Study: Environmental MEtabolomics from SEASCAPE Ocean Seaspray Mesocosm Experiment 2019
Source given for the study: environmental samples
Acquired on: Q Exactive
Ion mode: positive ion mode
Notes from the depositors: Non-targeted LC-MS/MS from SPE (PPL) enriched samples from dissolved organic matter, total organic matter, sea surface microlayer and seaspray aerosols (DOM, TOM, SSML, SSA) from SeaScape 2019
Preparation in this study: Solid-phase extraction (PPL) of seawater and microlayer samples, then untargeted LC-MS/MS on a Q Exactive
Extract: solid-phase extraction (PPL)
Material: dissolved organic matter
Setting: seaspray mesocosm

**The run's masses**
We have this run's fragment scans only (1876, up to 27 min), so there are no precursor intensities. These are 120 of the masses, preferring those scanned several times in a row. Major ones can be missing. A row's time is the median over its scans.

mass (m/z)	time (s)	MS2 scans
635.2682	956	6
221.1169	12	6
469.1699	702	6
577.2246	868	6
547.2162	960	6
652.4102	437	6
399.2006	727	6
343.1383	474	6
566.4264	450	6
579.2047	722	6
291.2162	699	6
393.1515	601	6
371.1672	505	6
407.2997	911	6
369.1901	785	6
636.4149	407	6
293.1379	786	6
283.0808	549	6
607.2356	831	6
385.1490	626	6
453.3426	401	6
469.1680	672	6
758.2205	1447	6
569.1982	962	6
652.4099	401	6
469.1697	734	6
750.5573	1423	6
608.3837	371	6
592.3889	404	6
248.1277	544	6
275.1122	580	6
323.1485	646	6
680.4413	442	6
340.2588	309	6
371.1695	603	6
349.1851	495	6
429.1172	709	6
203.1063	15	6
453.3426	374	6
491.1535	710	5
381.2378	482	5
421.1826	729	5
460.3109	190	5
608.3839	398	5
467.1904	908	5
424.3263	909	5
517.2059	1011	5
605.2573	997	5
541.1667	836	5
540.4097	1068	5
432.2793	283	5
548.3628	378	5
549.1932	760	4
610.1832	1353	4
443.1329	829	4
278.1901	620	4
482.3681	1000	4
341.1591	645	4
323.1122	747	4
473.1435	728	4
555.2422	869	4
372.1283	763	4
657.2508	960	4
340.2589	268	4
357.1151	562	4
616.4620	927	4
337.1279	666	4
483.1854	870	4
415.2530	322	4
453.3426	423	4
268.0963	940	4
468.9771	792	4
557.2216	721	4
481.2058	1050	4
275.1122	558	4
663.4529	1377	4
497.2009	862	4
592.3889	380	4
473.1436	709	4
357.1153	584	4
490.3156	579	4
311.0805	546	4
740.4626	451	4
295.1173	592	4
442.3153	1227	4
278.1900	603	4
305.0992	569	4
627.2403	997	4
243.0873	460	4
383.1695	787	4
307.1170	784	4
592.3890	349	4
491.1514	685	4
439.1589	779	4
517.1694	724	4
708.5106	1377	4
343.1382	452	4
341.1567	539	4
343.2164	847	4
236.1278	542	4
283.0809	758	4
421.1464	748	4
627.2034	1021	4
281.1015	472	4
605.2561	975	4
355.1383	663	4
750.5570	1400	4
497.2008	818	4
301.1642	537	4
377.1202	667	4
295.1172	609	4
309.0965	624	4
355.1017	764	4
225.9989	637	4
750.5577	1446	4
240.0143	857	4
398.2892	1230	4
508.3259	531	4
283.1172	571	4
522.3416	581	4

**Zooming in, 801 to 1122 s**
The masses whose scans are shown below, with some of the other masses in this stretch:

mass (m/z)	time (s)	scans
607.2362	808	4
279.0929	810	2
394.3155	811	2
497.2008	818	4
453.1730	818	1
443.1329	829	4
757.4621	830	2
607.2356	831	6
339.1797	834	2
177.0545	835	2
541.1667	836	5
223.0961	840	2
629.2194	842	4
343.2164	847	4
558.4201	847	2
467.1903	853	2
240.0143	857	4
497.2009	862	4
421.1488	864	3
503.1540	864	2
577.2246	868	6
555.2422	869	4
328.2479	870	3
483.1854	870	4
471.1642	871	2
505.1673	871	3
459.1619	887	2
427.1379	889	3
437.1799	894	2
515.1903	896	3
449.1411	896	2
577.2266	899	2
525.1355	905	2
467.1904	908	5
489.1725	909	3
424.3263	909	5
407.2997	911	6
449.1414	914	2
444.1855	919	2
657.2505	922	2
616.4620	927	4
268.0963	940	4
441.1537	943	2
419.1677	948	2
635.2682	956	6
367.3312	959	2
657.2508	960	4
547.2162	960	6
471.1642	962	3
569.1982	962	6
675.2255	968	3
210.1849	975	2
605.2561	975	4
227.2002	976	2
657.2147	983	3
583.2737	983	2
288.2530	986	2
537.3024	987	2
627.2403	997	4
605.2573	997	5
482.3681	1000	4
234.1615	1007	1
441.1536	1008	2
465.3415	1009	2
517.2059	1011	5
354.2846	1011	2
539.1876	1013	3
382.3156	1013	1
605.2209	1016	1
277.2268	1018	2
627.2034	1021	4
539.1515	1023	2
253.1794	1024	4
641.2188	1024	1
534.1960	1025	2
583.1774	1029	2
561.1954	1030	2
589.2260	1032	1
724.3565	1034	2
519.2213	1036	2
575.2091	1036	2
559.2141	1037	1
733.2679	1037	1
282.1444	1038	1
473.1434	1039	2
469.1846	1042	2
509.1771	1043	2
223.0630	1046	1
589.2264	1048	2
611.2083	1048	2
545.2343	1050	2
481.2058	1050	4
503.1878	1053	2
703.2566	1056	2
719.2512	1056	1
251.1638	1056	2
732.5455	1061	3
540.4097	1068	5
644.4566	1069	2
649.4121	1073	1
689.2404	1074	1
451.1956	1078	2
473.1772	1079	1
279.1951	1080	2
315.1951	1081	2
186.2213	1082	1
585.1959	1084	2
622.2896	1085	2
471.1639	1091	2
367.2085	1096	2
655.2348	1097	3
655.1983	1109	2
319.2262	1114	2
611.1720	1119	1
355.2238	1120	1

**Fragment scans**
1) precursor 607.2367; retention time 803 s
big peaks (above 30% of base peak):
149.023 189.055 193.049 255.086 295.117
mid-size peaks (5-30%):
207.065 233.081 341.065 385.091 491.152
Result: Tentative composition C28H40NaO13+. This scan alone may not settle the call.
Assigned peaks: 491.152 = C22H28NaO11+; 295.117 = C15H19O6+; 255.086 = C12H15O6+; 233.081 = C13H13O4+; 207.065 = C11H11O4+; 193.049 = C10H9O4+; 189.055 = C11H9O3+; 149.023 = C8H5O3+

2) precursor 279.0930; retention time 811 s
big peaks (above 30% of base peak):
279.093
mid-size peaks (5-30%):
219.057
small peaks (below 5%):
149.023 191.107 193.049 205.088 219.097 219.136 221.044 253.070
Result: Ion formula C18H16OP+; adduct and structure open.

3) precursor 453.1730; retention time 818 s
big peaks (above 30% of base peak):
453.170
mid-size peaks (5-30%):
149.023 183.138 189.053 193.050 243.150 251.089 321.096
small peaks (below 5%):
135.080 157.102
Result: Unassigned.

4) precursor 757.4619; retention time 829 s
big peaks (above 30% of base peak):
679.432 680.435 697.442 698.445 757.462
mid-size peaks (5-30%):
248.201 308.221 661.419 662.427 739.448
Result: Tentative composition C42H65N2O10+. This scan alone may not settle the call.
Assigned peaks: 757.462 = precursor; 697.442 = C40H61N2O8+; 680.435 = C37H62NO10+; 679.432 = C40H59N2O7+; 662.427 = C40H58N2O6+•; 661.419 = C40H57N2O6+; 308.221 = C18H30NO3+; 248.201 = C16H26NO+

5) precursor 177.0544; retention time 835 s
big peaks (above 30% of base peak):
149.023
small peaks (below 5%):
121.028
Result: Tentatively Monoethyl phthalate, CCOC(=O)c1ccccc1C(=O)O (C10H10O4, [M+H-H2O]+).
Assigned peaks: 149.023 = C8H5O3+
Chance of each structure for C10H10O4 [M+H-H2O]+: Monoethyl phthalate, CCOC(=O)c1ccccc1C(=O)O, p=0.63; other, p=0.37

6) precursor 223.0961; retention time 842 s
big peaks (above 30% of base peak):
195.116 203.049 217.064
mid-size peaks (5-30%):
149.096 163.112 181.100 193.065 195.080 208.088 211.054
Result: Ion formula C12H15O4+; adduct and structure open. This scan alone may not settle the call.

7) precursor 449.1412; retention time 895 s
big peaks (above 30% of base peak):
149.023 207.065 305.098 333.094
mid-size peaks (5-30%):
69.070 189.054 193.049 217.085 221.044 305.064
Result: Tentative composition C20H26NaO10+. Another ion of the same compound would help confirm this.
Assigned peaks: 333.094 = C15H18NaO7+; 305.098 = C14H18NaO6+; 221.044 = C11H9O5+; 217.085 = C13H13O3+; 207.065 = C11H11O4+; 193.049 = C10H9O4+; 189.054 = C11H9O3+; 149.023 = C8H5O3+; 69.070 = C5H9+

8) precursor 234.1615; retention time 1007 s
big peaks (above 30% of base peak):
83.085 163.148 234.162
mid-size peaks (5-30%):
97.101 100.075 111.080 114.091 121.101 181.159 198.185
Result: Tentative composition C12H25ClNO+.
Assigned peaks: 234.162 = precursor; 198.185 = C12H24NO+; 121.101 = C9H13+; 114.091 = C6H12NO+; 111.080 = C7H11O+; 100.075 = C5H10NO+; 97.101 = C7H13+; 83.085 = C6H11+

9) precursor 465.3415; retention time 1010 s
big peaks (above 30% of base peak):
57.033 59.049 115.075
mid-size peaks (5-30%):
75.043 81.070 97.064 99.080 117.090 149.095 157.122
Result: Likely formula C24H48O8 ([M+H]+, ion C24H49O8+). Class: Organooxygen compounds.
Assigned peaks: 157.122 = C9H17O2+; 149.095 = C10H13O+; 117.090 = C6H13O2+; 115.075 = C6H11O2+; 99.080 = C6H11O+; 97.064 = C6H9O+; 81.070 = C6H9+; 75.043 = C3H7O2+; 59.049 = C3H7O+; 57.033 = C3H5O+
Chance of each structure: C=CCOCC(C)OCC(C)OCC(C)OCC(C)OCC(C)OCC(C)OCC(C)O as [M+H]+ (in silico), p=0.16; PPG (8), CC(O)COC(C)COC(C)COC(C)COC(C)COC(C)COC(C)COC(C)CO as [M+H-H2O]+, p=0.10; other, p=0.74

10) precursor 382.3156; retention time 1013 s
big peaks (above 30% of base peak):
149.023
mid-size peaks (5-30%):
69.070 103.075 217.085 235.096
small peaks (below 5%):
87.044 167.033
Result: By mass alone: 103.075 C5H11O2+, 69.070 C5H9+.

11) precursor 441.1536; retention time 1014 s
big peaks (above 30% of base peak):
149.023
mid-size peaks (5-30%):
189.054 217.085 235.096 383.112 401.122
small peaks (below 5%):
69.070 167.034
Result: Tentatively pharacine, O=C1OCCCCOC(=O)c2ccc(cc2)C(=O)OCCCCOC(=O)c2ccc1cc2 or a related isomer (C24H24O8, [M+H]+). Class: Benzene and substituted derivatives.
Assigned peaks: 401.122 = C21H21O8+; 383.112 = C21H19O7+; 235.096 = C13H15O4+; 217.085 = C13H13O3+; 189.054 = C11H9O3+; 149.023 = C8H5O3+; 69.070 = C5H9+

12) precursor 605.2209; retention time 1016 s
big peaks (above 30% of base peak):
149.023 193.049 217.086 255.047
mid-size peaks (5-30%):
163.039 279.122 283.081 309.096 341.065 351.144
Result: Likely formula C30H36O13 ([M+H]+, ion C30H37O13+).
Assigned peaks: 351.144 = C18H23O7+; 341.065 = C18H13O7+; 309.096 = C15H17O7+; 283.081 = C13H15O7+; 279.122 = C15H19O5+; 217.086 = C13H13O3+; 193.049 = C10H9O4+; 163.039 = C9H7O3+; 149.023 = C8H5O3+

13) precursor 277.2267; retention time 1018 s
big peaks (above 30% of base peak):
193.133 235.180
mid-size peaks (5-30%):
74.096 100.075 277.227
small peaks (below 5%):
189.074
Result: Tentatively 3-[2,6-di(propan-2-yl)phenyl]-1,1-diethylurea, CCN(CC)C(=O)Nc1c(C(C)C)cccc1C(C)C (C17H28N2O, [M+H]+). Class: Benzene and substituted derivatives.
Assigned peaks: 277.227 = precursor; 235.180 = C14H23N2O+; 193.133 = C11H17N2O+; 100.075 = C5H10NO+; 74.096 = C4H12N+
Chance of each structure for C17H28N2O [M+H]+: 3-[2,6-di(propan-2-yl)phenyl]-1,1-diethylurea, CCN(CC)C(=O)Nc1c(C(C)C)cccc1C(C)C, p=0.66; other, p=0.34

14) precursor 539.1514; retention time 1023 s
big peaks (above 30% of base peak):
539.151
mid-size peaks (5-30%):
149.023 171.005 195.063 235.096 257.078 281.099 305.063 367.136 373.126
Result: Likely formula C26H28O11 ([M+Na]+, ion C26H28NaO11+).
Assigned peaks: 539.151 = precursor; 373.126 = C18H22NaO7+; 305.063 = C13H14NaO7+; 281.099 = C12H18NaO6+; 257.078 = C13H14NaO4+; 235.096 = C13H15O4+; 195.063 = C8H12NaO4+; 149.023 = C8H5O3+
Chance of each structure for C26H28O11 [M+Na]+: O=C1OCCOCCOCCOC(=O)c2ccccc2C(=O)OCCOCCOC(=O)c2ccccc21 (in silico), p=0.10; other, p=0.90

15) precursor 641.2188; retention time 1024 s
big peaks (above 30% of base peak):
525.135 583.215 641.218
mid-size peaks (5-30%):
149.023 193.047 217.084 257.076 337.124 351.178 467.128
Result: Likely formula C31H38O13 ([M+Na]+, ion C31H38NaO13+).
Assigned peaks: 641.218 = precursor; 525.135 = C25H26NaO11+; 351.178 = C19H27O6+; 337.124 = C15H22NaO7+; 217.084 = C11H14NaO3+; 193.047 = C8H10NaO4+; 149.023 = C8H5O3+

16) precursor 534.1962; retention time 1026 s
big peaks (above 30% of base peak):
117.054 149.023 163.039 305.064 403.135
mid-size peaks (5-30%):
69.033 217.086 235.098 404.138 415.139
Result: Comes out with scan 14, and together they fit one molecule, C26H28O11, as [M+Na]+ there and [M+NH4]+ here. So this ion is probably C26H32NO11+.
Assigned peaks: 415.139 = C22H23O8+; 305.064 = C15H13O7+; 217.086 = C13H13O3+; 163.039 = C9H7O3+; 149.023 = C8H5O3+; 117.054 = C5H9O3+; 69.033 = C4H5O+

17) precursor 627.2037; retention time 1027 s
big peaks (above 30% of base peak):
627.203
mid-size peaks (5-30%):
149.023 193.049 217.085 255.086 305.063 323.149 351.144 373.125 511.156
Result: Appears at about the same time as scan 12, and together they fit one molecule, C30H36O13, as [M+H]+ there and [M+Na]+ here. The ion is then C30H36NaO13+.
Assigned peaks: 627.203 = precursor; 511.156 = C25H28NaO10+; 373.125 = C18H22NaO7+; 351.144 = C18H23O7+; 323.149 = C17H23O6+; 305.063 = C13H14NaO7+; 255.086 = C12H15O6+; 217.085 = C13H13O3+; 193.049 = C10H9O4+; 149.023 = C8H5O3+

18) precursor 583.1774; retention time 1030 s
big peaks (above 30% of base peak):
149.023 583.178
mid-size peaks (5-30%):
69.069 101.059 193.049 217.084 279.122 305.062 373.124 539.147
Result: Likely formula C28H32O12 ([M+Na]+, ion C28H32NaO12+).
Assigned peaks: 583.178 = precursor; 373.124 = C18H22NaO7+; 305.062 = C13H14NaO7+; 279.122 = C15H19O5+; 217.084 = C13H13O3+; 193.049 = C10H9O4+; 149.023 = C8H5O3+; 101.059 = C5H9O2+; 69.069 = C5H9+

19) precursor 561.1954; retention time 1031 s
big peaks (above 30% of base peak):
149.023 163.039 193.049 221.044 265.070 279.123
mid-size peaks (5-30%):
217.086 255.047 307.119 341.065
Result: Elutes with scan 18, and together they fit one molecule, C28H32O12, as [M+Na]+ there and [M+H]+ here. That would make the ion C28H33O12+.
Assigned peaks: 341.065 = C18H13O7+; 279.123 = C15H19O5+; 265.070 = C13H13O6+; 221.044 = C11H9O5+; 217.086 = C13H13O3+; 193.049 = C10H9O4+; 163.039 = C9H7O3+; 149.023 = C8H5O3+

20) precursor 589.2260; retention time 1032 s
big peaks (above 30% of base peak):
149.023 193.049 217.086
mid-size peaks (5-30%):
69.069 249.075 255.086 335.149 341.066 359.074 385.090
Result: Likely formula C30H36O12 ([M+H]+, ion C30H37O12+).
Assigned peaks: 385.090 = C20H17O8+; 359.074 = C18H15O8+; 341.066 = C18H13O7+; 335.149 = C18H23O6+; 255.086 = C12H15O6+; 249.075 = C13H13O5+; 217.086 = C13H13O3+; 193.049 = C10H9O4+; 149.023 = C8H5O3+; 69.069 = C5H9+

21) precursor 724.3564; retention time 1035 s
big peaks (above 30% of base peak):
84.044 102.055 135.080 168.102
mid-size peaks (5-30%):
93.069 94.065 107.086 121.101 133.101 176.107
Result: By mass alone: 168.102 C9H14NO2+, 135.080 C9H11O+, 133.101 C10H13+, 121.101 C9H13+, 107.086 C8H11+, 102.055 C4H8NO2+, 94.065 C6H8N+, 93.069 C7H9+, 84.044 C4H6NO+. Tentative formulas, best first: C33H58NO14S+, score 0.17.

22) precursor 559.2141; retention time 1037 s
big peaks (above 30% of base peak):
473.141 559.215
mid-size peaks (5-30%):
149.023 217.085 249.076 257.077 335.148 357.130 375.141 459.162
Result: Likely formula C27H36O11 ([M+Na]+, ion C27H36NaO11+).
Assigned peaks: 559.215 = precursor; 473.141 = C22H26NaO10+; 459.162 = C22H28NaO9+; 375.141 = C18H24NaO7+; 357.130 = C18H22NaO6+; 335.148 = C18H23O6+; 257.077 = C13H14NaO4+; 249.076 = C13H13O5+; 217.085 = C13H13O3+; 149.023 = C8H5O3+

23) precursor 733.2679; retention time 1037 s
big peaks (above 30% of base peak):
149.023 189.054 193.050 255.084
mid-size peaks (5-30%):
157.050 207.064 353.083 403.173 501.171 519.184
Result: Likely formula C34H46O16 ([M+Na]+, ion C34H46NaO16+). This scan alone may not settle the call.
Assigned peaks: 501.171 = C24H30NaO10+; 403.173 = C20H28NaO7+; 353.083 = C14H18NaO9+; 255.084 = C10H16NaO6+; 207.064 = C11H11O4+; 193.050 = C10H9O4+; 189.054 = C11H9O3+; 157.050 = C7H9O4+; 149.023 = C8H5O3+

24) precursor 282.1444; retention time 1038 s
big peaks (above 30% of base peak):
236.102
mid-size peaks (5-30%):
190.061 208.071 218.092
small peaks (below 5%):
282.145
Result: Tentatively CCOC(=O)C(=CNc1cc(C)nn1C)C(=O)OCC (C13H19N3O4, [M+H]+).
Assigned peaks: 282.145 = precursor; 236.102 = C11H14N3O3+; 218.092 = C11H12N3O2+; 208.071 = C9H10N3O3+
Chance of each structure for C13H19N3O4 [M+H]+: CCOC(=O)C(=CNc1cc(C)nn1C)C(=O)OCC, p=0.52; CCOC(=O)C(=CNc1ccnn1CC)C(=O)OCC, p=0.06; CCOC(=O)Nc1cc(NC(=O)OCC)c(C)nc1C, p=0.05; other, p=0.37

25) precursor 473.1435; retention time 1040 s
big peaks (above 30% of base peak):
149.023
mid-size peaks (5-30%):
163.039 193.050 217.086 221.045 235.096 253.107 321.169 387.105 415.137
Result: Likely formula C24H24O10 ([M+H]+, ion C24H25O10+).
Assigned peaks: 415.137 = C22H23O8+; 253.107 = C13H17O5+; 235.096 = C13H15O4+; 221.045 = C11H9O5+; 217.086 = C13H13O3+; 193.050 = C10H9O4+; 163.039 = C9H7O3+; 149.023 = C8H5O3+
Chance of each structure for C24H24O10 [M+H]+: O=C1OCCOCCOC(=O)c2ccc(cc2)C(=O)OCCOCCOC(=O)c2ccc1cc2, p=0.41; O=C1OCCOCCOC(=O)c2ccccc2C(=O)OCCOCCOC(=O)c2ccccc21, p=0.10; other, p=0.49

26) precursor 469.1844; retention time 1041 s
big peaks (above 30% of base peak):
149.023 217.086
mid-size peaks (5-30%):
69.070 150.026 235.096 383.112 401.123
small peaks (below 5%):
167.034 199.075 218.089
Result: Tentative composition C26H29O8+.
Assigned peaks: 401.123 = C21H21O8+; 383.112 = C21H19O7+; 235.096 = C13H15O4+; 217.086 = C13H13O3+; 149.023 = C8H5O3+; 69.070 = C5H9+

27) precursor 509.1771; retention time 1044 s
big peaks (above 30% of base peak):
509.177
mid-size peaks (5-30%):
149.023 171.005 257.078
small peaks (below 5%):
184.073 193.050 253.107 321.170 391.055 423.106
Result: Unassigned.

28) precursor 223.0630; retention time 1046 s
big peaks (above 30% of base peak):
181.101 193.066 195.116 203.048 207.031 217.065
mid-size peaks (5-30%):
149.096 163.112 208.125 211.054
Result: No confident match or formula.

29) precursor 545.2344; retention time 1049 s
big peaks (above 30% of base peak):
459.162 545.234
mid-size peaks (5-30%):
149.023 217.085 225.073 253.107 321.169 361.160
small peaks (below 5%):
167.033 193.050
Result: Likely formula C27H38O10 ([M+Na]+, ion C27H38NaO10+).
Assigned peaks: 545.234 = precursor; 459.162 = C22H28NaO9+; 361.160 = C18H26NaO6+; 321.169 = C18H25O5+; 253.107 = C13H17O5+; 225.073 = C9H14NaO5+; 217.085 = C13H13O3+; 193.050 = C10H9O4+; 167.033 = C8H7O4+; 149.023 = C8H5O3+

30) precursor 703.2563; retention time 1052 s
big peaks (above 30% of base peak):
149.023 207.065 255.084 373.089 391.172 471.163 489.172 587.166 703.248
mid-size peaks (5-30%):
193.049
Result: Likely formula C33H44O15 ([M+Na]+, ion C33H44NaO15+).
Assigned peaks: 703.248 = precursor; 489.172 = C23H30NaO10+; 391.172 = C19H28NaO7+; 373.089 = C17H18NaO8+; 255.084 = C10H16NaO6+; 207.065 = C11H11O4+; 193.049 = C10H9O4+; 149.023 = C8H5O3+

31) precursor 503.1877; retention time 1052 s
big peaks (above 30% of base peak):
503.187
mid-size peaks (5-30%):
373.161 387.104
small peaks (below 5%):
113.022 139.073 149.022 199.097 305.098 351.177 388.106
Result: Likely formula C24H32O10 ([M+Na]+, ion C24H32NaO10+). Class: Benzene and substituted derivatives.
Assigned peaks: 503.187 = precursor; 387.104 = C18H20NaO8+; 373.161 = C19H26NaO6+; 351.177 = C17H28NaO6+; 199.097 = C10H15O4+; 149.022 = C8H5O3+; 139.073 = C6H12NaO2+; 113.022 = C5H5O3+

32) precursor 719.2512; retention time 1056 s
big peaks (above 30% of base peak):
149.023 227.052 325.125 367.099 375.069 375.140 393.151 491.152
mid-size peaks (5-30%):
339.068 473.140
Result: Tentative composition C33H44NaO16+.
Assigned peaks: 491.152 = C22H28NaO11+; 473.140 = C22H26NaO10+; 393.151 = C18H26NaO8+; 375.140 = C18H24NaO7+; 375.069 = C16H16NaO9+; 367.099 = C15H20NaO9+; 339.068 = C13H16NaO9+; 325.125 = C14H22NaO7+; 227.052 = C8H12NaO6+; 149.023 = C8H5O3+

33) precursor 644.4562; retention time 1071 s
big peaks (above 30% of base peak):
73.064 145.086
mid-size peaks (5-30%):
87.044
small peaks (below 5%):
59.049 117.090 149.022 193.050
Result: Likely formula C31H62O12 ([M+NH4]+, ion C31H66NO12+).
Assigned peaks: 145.086 = C7H13O3+; 87.044 = C4H7O2+; 73.064 = C4H9O+; 59.049 = C3H7O+

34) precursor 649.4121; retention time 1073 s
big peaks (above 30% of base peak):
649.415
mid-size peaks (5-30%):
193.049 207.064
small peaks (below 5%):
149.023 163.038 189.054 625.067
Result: Comes out with scan 33, and together they fit one molecule, C31H62O12, as [M+NH4]+ there and [M+Na]+ here. So this ion is probably C31H62NaO12+.
Assigned peaks: 649.415 = precursor; 207.064 = C11H11O4+; 193.049 = C10H9O4+; 189.054 = C11H9O3+; 163.038 = C9H7O3+; 149.023 = C8H5O3+

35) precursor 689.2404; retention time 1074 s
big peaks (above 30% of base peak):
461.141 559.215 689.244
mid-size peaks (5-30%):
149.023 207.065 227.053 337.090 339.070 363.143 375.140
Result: By mass alone: 149.023 C8H5O3+.

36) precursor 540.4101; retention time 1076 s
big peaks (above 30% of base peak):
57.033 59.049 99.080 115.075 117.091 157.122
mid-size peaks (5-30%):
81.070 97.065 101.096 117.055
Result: Likely formula C27H54O9 ([M+NH4]+, ion C27H58NO9+).
Assigned peaks: 157.122 = C9H17O2+; 117.091 = C6H13O2+; 117.055 = C5H9O3+; 115.075 = C6H11O2+; 101.096 = C6H13O+; 99.080 = C6H11O+; 97.065 = C6H9O+; 81.070 = C6H9+; 59.049 = C3H7O+; 57.033 = C3H5O+
Chance of each structure for C27H54O9 [M+NH4]+: C=CCOCC(C)OCC(C)OCC(C)OCC(C)OCC(C)OCC(C)OCC(C)OCC(C)O (in silico), p=0.19; C=CCOC(C)COC(C)COC(C)COC(C)COC(C)COC(C)COC(C)COC(C)CO (in silico), p=0.03; other, p=0.78

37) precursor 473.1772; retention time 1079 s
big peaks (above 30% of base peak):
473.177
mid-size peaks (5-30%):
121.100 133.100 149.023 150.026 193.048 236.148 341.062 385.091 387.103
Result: Tentative composition C23H30NaO9+.
Assigned peaks: 473.177 = precursor; 387.103 = C18H20NaO8+; 341.062 = C16H14NaO7+; 193.048 = C10H9O4+; 149.023 = C8H5O3+; 133.100 = C10H13+; 121.100 = C9H13+

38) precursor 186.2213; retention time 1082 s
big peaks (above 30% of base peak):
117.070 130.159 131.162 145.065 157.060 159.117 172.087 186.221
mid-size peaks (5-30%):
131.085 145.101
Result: Tentative composition C12H28N+. Some main peaks are unassigned, so the spectrum may be mixed.

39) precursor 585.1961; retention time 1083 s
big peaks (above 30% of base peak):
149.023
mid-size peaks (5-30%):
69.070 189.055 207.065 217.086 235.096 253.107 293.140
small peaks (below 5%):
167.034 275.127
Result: Likely formula C30H32O12 ([M+H]+, ion C30H33O12+).
Assigned peaks: 275.127 = C16H19O4+; 253.107 = C13H17O5+; 235.096 = C13H15O4+; 217.086 = C13H13O3+; 207.065 = C11H11O4+; 189.055 = C11H9O3+; 167.034 = C8H7O4+; 149.023 = C8H5O3+; 69.070 = C5H9+

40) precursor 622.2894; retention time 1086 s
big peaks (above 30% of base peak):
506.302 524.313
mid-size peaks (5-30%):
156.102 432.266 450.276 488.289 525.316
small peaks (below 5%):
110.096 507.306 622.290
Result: Precursor loses H3PO4 to 524.313. By mass alone: 156.102 C8H14NO2+.

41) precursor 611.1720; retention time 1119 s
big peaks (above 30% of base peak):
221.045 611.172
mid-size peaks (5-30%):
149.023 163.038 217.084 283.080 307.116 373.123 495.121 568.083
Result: Tentative composition C29H32NaO13+.
Assigned peaks: 611.172 = precursor; 373.123 = C27H17O2+; 307.116 = C16H19O6+; 283.080 = C13H15O7+; 221.045 = C11H9O5+; 163.038 = C9H7O3+; 149.023 = C8H5O3+

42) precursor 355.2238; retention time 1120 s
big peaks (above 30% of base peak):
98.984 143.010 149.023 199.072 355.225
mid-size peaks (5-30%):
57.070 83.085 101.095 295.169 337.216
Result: Likely formula C16H35O6P ([M+H]+, ion C16H36O6P+). Class: Organic phosphoric acids and derivatives. This scan alone may not settle the call.
Assigned peaks: 355.225 = precursor; 199.072 = C6H16O5P+; 143.010 = C2H8O5P+; 101.095 = C6H13O+; 98.984 = H4O4P+; 83.085 = C6H11+; 57.070 = C4H9+
Chance of each structure for C16H35O6P [M+H]+: CCCCOCCOP(=O)(OCCCC)OCCOCCCC (in silico), p=0.15; other, p=0.85

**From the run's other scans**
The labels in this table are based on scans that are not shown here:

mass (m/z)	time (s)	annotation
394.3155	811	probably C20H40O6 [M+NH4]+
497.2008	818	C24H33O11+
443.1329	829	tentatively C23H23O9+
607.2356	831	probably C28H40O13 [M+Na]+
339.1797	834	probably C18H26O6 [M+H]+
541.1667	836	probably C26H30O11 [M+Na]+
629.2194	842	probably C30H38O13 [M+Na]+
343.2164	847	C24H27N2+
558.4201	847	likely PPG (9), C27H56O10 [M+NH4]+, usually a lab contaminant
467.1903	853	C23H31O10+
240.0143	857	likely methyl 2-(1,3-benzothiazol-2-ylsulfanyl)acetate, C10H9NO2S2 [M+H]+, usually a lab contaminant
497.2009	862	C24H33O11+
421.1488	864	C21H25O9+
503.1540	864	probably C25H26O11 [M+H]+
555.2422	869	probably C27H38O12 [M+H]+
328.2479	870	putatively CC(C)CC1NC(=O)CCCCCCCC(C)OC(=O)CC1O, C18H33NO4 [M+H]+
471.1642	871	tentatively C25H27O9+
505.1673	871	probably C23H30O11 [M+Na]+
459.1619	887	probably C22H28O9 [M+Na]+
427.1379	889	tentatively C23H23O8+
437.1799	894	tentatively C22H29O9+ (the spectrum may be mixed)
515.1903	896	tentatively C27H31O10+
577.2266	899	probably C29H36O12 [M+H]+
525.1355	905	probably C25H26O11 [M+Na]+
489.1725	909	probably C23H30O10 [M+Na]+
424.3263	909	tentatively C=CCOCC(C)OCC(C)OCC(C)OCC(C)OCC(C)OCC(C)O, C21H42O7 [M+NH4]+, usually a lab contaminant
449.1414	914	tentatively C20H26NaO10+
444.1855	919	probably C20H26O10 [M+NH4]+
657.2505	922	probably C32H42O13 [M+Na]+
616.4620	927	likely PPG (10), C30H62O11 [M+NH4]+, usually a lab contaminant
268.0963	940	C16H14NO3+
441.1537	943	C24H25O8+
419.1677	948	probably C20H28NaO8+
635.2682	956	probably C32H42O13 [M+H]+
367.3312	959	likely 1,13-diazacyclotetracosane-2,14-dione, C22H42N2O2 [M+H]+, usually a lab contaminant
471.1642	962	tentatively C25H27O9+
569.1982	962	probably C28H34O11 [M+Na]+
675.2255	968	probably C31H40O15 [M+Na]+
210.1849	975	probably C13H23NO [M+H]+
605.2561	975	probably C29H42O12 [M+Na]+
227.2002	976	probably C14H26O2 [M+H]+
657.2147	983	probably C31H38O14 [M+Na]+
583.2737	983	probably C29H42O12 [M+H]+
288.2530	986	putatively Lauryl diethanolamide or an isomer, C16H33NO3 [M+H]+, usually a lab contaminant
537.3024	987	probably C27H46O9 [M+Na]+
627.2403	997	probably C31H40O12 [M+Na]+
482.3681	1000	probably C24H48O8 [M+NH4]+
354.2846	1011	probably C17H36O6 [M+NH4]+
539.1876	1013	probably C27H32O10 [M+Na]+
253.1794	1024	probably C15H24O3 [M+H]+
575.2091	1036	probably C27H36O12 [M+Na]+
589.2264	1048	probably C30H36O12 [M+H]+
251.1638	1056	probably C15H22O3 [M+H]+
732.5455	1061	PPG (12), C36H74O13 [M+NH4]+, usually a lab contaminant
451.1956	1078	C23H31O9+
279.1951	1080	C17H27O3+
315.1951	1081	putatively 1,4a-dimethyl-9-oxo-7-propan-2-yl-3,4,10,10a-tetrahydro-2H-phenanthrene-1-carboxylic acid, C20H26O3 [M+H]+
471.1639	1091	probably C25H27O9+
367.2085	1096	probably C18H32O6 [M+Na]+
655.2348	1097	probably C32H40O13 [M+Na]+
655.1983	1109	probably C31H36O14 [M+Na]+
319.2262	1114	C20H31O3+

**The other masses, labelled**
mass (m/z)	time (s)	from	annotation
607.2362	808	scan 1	tentatively C28H40NaO13+
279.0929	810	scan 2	probably C18H16OP+
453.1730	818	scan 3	unknown
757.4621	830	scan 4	tentatively C42H65N2O10+
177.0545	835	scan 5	tentatively Monoethyl phthalate, C10H10O4 [M+H-H2O]+, usually a lab contaminant
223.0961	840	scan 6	probably C12H15O4+
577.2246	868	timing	probably [M+Na]+ of the molecule that gives 555.2422 (C27H38O12)
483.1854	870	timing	probably [M+H]+ of the molecule that gives 505.1673 (C23H30O11)
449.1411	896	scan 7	tentatively C20H26NaO10+
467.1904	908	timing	probably [M+H]+ of the molecule that gives 489.1725 (C23H30O10)
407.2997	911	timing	probably [M+H]+ of the molecule that gives 424.3263 (tentatively C=CCOCC(C)OCC(C)OCC(C)OCC(C)OCC(C)OCC(C)O), usually a lab contaminant
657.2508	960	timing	probably [M+Na]+ of the molecule that gives 635.2682 (C32H42O13)
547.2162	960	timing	probably [M+H]+ of the molecule that gives 569.1982 (C28H34O11)
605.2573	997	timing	probably [M+H]+ of the molecule that gives 627.2403 (C31H40O12)
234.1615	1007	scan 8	tentatively C12H25ClNO+
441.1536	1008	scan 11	tentatively pharacine or an isomer, C24H24O8 [M+H]+, usually a lab contaminant
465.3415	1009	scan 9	probably C24H48O8 [M+H]+
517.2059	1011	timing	probably [M+H]+ of the molecule that gives 539.1876 (C27H32O10)
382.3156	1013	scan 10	unknown
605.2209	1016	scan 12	probably C30H36O13 [M+H]+
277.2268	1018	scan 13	tentatively 3-[2,6-di(propan-2-yl)phenyl]-1,1-diethylurea, C17H28N2O [M+H]+
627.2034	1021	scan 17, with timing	probably [M+Na]+ of the molecule that gives 605.2209 (C30H36O13)
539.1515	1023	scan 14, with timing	probably [M+Na]+ of the molecule that gives 534.1960 (C26H28O11)
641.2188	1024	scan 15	probably C31H38O13 [M+Na]+
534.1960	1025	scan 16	probably C26H28O11 [M+NH4]+
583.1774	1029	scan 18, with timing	probably [M+Na]+ of the molecule that gives 561.1954 (C28H32O12)
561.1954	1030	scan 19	probably C28H32O12 [M+H]+
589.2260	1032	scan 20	probably C30H36O12 [M+H]+
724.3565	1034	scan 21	unknown
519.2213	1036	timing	probably [M+H-H2O]+ of the molecule that gives 559.2141 (C27H36O11)
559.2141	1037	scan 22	probably C27H36O11 [M+Na]+
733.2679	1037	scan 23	probably C34H46O16 [M+Na]+
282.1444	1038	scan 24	tentatively CCOC(=O)C(=CNc1cc(C)nn1C)C(=O)OCC, C13H19N3O4 [M+H]+
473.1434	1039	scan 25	probably C24H24O10 [M+H]+
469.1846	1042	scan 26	tentatively C26H29O8+
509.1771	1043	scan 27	unknown
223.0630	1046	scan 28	unknown
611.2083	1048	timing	probably [M+Na]+ of the molecule that gives 589.2264 (C30H36O12)
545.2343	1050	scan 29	probably C27H38O10 [M+Na]+
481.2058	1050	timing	probably [M+H]+ of the molecule that gives 503.1878 (C24H32O10)
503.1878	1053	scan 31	probably C24H32O10 [M+Na]+
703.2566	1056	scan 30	probably C33H44O15 [M+Na]+
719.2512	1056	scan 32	tentatively C33H44NaO16+
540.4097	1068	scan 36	probably C27H54O9 [M+NH4]+
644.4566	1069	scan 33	probably C31H62O12 [M+NH4]+
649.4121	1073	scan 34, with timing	probably [M+Na]+ of the molecule that gives 644.4566 (C31H62O12)
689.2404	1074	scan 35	unknown
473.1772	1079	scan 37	tentatively C23H30NaO9+
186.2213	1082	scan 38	tentatively C12H28N+ (the spectrum may be mixed)
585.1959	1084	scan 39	probably C30H32O12 [M+H]+
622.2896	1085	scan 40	unknown
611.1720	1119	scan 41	tentatively C29H32NaO13+
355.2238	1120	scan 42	probably C16H35O6P [M+H]+

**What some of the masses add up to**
- At 869 s, 2 masses probably come from one molecule, C27H38O12: 555.2422 [M+H]+ and 577.2246 [M+Na]+.
- At 871 s, 2 masses probably come from one molecule, C23H30O11: 505.1673 [M+Na]+ and 483.1854 [M+H]+.
- At 909 s, 2 masses probably come from one molecule, C23H30O10: 489.1725 [M+Na]+ and 467.1904 [M+H]+.
- At 909 s, 2 masses probably come from one molecule, tentatively C=CCOCC(C)OCC(C)OCC(C)OCC(C)OCC(C)OCC(C)O (C21H42O7), usually a lab contaminant: 424.3263 [M+NH4]+ and 407.2997 [M+H]+.
- At 956 s, 2 masses probably come from one molecule, C32H42O13: 635.2682 [M+H]+ and 657.2508 [M+Na]+.
- At 962 s, 2 masses probably come from one molecule, C28H34O11: 569.1982 [M+Na]+ and 547.2162 [M+H]+.
- At 997 s, 2 masses probably come from one molecule, C31H40O12: 627.2403 [M+Na]+ and 605.2573 [M+H]+.
- At 1013 s, 2 masses probably come from one molecule, C27H32O10: 539.1876 [M+Na]+ and 517.2059 [M+H]+.
- At 1016 s, 2 masses probably come from one molecule, C30H36O13: 605.2209 [M+H]+ and 627.2034 [M+Na]+.
- At 1025 s, 2 masses probably come from one molecule, C26H28O11: 534.1960 [M+NH4]+ and 539.1515 [M+Na]+.
- At 1030 s, 2 masses probably come from one molecule, C28H32O12: 561.1954 [M+H]+ and 583.1774 [M+Na]+.
- At 1037 s, 2 masses probably come from one molecule, C27H36O11: 559.2141 [M+Na]+ and 519.2213 [M+H-H2O]+.
- At 1048 s, 2 masses probably come from one molecule, C30H36O12: 589.2264 [M+H]+ and 611.2083 [M+Na]+.
- At 1053 s, 2 masses probably come from one molecule, C24H32O10: 503.1878 [M+Na]+ and 481.2058 [M+H]+.
- At 1069 s, 2 masses probably come from one molecule, C31H62O12: 644.4566 [M+NH4]+ and 649.4121 [M+Na]+.